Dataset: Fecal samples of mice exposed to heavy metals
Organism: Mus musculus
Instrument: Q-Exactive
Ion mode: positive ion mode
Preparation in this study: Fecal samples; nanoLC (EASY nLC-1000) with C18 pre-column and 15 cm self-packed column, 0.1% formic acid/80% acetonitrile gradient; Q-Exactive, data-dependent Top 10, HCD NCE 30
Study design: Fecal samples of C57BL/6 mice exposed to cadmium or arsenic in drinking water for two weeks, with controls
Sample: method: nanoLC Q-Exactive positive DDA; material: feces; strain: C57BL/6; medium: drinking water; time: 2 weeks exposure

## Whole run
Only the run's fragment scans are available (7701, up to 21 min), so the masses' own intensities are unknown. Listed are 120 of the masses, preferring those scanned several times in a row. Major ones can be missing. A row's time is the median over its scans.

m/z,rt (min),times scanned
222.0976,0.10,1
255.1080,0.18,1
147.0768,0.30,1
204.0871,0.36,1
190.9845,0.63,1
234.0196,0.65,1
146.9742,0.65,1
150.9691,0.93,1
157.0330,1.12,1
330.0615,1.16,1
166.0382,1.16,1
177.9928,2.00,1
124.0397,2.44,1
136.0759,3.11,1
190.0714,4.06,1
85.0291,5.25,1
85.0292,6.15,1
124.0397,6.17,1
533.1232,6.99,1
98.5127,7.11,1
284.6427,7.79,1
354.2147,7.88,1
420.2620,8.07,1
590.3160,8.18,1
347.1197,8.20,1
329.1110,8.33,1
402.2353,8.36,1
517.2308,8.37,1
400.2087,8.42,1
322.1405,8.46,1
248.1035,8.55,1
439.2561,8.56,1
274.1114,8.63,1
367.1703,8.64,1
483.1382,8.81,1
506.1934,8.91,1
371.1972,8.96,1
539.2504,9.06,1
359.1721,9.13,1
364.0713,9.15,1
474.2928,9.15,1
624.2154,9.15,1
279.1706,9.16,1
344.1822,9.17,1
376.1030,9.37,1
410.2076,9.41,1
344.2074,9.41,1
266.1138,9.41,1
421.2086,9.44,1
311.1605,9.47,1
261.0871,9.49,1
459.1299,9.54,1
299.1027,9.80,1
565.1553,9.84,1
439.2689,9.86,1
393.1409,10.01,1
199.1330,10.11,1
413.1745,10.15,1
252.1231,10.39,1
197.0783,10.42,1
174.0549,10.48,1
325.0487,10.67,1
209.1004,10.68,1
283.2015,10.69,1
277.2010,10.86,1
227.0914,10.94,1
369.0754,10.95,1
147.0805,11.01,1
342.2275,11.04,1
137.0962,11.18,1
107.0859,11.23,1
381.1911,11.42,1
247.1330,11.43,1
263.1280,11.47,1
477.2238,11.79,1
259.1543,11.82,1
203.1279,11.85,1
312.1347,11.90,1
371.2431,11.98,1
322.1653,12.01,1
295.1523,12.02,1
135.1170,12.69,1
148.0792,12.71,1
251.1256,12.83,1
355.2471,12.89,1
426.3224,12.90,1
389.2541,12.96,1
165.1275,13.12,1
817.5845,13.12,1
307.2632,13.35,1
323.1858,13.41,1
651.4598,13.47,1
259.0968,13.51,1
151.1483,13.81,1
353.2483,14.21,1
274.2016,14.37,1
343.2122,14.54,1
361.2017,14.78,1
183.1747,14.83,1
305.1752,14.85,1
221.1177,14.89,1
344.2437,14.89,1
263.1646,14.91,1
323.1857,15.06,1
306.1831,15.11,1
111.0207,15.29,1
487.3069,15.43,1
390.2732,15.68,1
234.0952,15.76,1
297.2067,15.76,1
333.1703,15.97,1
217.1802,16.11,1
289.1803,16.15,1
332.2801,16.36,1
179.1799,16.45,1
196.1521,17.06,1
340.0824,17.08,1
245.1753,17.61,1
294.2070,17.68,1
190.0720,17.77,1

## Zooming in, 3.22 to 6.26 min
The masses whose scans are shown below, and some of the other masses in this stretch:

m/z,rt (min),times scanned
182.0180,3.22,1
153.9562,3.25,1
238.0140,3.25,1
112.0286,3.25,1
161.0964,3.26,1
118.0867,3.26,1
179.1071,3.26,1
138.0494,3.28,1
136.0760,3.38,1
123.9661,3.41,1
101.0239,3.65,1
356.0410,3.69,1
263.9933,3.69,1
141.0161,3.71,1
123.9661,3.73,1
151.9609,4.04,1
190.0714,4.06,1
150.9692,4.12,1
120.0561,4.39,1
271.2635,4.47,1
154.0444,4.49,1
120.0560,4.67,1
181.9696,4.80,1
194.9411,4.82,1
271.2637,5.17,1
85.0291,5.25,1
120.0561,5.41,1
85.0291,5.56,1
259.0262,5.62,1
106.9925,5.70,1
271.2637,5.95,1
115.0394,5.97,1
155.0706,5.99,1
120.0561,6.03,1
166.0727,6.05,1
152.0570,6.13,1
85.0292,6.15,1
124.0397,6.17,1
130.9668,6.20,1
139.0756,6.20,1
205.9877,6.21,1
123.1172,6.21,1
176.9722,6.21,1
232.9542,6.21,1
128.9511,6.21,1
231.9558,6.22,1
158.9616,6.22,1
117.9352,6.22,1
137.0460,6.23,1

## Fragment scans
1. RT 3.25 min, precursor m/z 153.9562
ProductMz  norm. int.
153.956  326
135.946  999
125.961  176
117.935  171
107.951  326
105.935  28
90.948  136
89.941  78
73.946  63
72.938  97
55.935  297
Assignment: Reads as inorganic or metal-containing ion. (p = 0.80)

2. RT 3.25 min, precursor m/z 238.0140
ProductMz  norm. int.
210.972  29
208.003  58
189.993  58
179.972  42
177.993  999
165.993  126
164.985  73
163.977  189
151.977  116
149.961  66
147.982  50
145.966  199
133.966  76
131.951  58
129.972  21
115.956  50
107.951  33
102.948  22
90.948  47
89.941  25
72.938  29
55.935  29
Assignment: Reads as inorganic or metal-containing ion. (p = 0.80)

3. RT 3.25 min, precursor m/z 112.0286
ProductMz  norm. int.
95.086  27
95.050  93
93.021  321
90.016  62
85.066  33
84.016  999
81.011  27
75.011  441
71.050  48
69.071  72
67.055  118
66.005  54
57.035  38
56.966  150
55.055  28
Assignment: Not annotated.

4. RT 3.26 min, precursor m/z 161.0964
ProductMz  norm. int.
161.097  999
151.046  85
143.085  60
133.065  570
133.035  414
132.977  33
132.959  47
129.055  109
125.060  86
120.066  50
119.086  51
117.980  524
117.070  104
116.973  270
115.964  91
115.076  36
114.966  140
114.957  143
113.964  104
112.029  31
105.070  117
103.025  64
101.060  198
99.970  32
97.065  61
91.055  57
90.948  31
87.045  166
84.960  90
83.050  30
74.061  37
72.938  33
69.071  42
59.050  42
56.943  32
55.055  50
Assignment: Ion formula probably C11H13O+.

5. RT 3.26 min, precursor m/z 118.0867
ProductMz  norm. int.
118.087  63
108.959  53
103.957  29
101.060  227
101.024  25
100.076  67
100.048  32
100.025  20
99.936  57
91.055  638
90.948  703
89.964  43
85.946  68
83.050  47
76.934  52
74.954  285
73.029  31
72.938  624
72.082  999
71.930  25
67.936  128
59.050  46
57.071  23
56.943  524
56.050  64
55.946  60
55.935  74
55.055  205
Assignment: Composition C5H12NO2+; not identified further. Some main peaks are unassigned, so the spectrum may be mixed.

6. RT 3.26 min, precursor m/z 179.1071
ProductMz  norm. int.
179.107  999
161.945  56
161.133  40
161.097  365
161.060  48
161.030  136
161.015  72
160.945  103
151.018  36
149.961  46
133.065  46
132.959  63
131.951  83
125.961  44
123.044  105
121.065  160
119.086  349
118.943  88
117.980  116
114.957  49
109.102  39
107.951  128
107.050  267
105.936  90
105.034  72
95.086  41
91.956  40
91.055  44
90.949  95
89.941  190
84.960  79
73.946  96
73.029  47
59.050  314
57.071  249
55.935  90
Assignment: C11H15O2+; most likely C11H14O2 as [M+H]+. No structure assigned. A better scan would help confirm this. (p = 0.83).
Fragment ions:
- 179.107 = C11H15O2+ (precursor)
- 161.097 = C11H13O+ (H2O lost)
- 133.065 = C9H9O+ (C2H6O lost)
- 123.044 = C7H7O2+ (C4H8 lost)
- 121.065 = C8H9O+ (C3H6O lost)
- 119.086 = C9H11+ (C2H4O2 lost)
- 109.102 = C8H13+ (C3H2O2 lost)
- 107.050 = C7H7O+ (C4H8O lost)
- 105.034 = C7H5O+ (C4H10O lost)
- 95.086 = C7H11+ (C4H4O2 lost)
- 91.055 = C7H7+ (C4H8O2 lost)
- 73.029 = C3H5O2+
- 59.050 = C3H7O+
- 57.071 = C4H9+
Possible structures for C11H14O2 [M+H]+ (probability):
- Benzyl butyrate, CCCC(=O)OCc1ccccc1, p=9%
- 4-[4-(hydroxymethyl)phenyl]butan-2-one, CC(=O)CCc1ccc(CO)cc1, p=9%
- none of these, p=82%

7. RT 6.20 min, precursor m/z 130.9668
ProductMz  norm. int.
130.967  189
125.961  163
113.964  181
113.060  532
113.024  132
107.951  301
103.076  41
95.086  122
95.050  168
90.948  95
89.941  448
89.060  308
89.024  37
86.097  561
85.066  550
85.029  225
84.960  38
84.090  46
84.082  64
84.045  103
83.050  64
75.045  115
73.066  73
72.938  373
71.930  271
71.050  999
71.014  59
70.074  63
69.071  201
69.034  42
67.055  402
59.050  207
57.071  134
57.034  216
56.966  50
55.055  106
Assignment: No confident match or formula.

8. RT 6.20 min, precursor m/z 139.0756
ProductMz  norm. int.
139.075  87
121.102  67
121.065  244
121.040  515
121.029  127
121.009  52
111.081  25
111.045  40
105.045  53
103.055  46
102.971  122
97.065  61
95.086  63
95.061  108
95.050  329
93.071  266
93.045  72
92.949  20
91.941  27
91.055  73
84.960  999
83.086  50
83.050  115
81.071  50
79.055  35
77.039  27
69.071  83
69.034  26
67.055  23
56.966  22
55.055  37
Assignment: C8H11O2+; most likely C8H10O2 as [M+H]+. No structure assigned.

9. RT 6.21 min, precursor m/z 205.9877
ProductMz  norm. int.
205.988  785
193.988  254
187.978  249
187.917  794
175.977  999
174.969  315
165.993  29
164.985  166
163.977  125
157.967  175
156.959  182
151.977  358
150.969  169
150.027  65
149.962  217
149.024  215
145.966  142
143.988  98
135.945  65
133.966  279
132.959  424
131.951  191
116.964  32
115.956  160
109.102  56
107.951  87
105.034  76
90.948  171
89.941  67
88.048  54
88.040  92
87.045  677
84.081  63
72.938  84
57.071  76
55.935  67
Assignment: Reads as inorganic or metal-containing ion. (p = 0.80)

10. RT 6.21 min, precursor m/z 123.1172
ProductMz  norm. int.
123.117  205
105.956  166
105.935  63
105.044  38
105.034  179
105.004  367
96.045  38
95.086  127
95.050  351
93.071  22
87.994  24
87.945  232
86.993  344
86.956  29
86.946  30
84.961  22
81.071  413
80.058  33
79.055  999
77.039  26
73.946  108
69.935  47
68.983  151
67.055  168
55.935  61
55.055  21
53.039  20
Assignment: Ion formula probably C9H15+. This spectrum alone may not be enough to confirm it.

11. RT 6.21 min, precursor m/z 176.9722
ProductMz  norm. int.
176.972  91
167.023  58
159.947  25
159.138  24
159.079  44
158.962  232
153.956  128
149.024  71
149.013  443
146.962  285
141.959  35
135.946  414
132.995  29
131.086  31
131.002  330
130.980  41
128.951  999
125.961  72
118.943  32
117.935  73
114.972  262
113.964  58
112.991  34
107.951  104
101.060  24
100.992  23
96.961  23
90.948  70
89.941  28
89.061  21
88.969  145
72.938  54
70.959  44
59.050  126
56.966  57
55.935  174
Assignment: Reads as inorganic or metal-containing ion. (p = 0.80)

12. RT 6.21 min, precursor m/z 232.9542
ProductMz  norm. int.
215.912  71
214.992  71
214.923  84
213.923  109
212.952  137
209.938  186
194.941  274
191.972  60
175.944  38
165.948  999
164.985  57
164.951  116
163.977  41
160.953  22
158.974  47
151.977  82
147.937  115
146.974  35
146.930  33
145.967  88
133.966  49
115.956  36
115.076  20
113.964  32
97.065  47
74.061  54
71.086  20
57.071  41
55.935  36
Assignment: Reads as inorganic or metal-containing ion. (p = 0.80)

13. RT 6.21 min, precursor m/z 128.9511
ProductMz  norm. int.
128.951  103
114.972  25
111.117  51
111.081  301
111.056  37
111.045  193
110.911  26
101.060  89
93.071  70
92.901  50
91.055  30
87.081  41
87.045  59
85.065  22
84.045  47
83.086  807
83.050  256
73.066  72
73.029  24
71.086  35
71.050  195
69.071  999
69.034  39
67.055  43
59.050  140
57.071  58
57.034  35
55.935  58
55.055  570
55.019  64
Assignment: Ion formula probably C2H3Cl2O2+. This spectrum alone may not be enough to confirm it. Some main peaks are unassigned, so the spectrum may be mixed.

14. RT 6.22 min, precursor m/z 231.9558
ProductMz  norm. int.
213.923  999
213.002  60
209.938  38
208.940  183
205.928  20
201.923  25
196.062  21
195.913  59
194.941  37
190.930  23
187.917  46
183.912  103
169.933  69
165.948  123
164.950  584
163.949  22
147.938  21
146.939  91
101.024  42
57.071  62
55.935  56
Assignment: Reads as inorganic or metal-containing ion. (p = 0.80)

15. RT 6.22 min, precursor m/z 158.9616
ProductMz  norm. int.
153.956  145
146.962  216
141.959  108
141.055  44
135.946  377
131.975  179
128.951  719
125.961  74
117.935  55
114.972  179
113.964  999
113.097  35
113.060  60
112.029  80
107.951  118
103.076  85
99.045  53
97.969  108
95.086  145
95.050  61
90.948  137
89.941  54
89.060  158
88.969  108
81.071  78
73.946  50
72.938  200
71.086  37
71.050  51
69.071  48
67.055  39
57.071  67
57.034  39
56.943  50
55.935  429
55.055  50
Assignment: Reads as salt cluster ion. (p = 0.80)

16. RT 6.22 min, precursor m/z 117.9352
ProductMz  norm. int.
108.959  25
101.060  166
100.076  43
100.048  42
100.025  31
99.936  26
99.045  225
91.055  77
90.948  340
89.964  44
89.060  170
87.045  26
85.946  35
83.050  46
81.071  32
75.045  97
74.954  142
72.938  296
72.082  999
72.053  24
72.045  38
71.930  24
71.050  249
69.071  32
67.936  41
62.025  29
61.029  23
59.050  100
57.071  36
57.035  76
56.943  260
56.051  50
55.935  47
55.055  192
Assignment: No annotation.

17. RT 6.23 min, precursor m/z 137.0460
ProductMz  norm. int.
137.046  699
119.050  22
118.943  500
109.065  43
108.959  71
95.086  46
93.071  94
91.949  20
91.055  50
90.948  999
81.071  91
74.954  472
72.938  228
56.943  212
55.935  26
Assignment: Ion formula probably C5H5N4O+. Some main peaks are unassigned, so the spectrum may be mixed.

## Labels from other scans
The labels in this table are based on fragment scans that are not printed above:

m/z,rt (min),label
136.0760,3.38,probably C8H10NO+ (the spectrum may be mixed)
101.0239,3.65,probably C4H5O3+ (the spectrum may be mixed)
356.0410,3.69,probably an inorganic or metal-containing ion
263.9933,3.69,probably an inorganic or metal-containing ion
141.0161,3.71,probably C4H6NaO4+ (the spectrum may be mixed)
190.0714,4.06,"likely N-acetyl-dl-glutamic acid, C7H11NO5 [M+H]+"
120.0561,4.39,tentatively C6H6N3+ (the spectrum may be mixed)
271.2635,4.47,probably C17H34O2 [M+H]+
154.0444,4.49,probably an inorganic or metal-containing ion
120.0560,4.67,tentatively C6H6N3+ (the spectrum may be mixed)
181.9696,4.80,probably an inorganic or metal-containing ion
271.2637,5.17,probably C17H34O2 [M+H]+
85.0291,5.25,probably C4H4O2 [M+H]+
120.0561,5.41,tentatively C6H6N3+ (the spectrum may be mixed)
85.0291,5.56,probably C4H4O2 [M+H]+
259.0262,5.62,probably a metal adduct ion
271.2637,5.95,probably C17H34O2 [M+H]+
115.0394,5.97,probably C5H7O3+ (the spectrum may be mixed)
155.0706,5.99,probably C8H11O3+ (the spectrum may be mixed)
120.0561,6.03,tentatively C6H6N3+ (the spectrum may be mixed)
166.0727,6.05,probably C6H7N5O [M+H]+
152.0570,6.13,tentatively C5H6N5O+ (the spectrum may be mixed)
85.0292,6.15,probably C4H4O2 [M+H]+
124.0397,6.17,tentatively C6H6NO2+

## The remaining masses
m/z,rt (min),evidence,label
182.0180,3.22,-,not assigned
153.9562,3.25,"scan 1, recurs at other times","probably an inorganic or metal-containing ion (perhaps background, or a peak's tail)"
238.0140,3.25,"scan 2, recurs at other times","probably an inorganic or metal-containing ion (perhaps background, or a peak's tail)"
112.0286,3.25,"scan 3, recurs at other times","not assigned (perhaps background, or a peak's tail)"
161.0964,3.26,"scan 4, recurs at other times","tentatively C11H13O+ (perhaps background, or a peak's tail)"
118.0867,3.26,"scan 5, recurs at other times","probably C5H12NO2+ (the spectrum may be mixed) (perhaps background, or a peak's tail)"
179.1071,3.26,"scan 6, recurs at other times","probably C11H14O2 [M+H]+ (perhaps background, or a peak's tail)"
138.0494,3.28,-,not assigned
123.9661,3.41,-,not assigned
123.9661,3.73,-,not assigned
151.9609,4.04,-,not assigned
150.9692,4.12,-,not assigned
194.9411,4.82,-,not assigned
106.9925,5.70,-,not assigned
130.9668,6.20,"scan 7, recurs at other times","not assigned (perhaps background, or a peak's tail)"
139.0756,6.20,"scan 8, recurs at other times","probably C8H10O2 [M+H]+ (perhaps background, or a peak's tail)"
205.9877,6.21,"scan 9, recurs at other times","probably an inorganic or metal-containing ion (perhaps background, or a peak's tail)"
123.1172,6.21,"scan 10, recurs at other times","tentatively C9H15+ (perhaps background, or a peak's tail)"
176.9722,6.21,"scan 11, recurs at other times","probably an inorganic or metal-containing ion (perhaps background, or a peak's tail)"
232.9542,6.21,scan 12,probably an inorganic or metal-containing ion
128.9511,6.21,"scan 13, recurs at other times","tentatively C2H3Cl2O2+ (the spectrum may be mixed) (perhaps background, or a peak's tail)"
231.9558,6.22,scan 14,probably an inorganic or metal-containing ion
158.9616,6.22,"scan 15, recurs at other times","probably a salt cluster ion (perhaps background, or a peak's tail)"
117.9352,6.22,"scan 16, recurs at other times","not assigned (perhaps background, or a peak's tail)"
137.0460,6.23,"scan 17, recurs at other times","tentatively C5H5N4O+ (the spectrum may be mixed) (perhaps background, or a peak's tail)"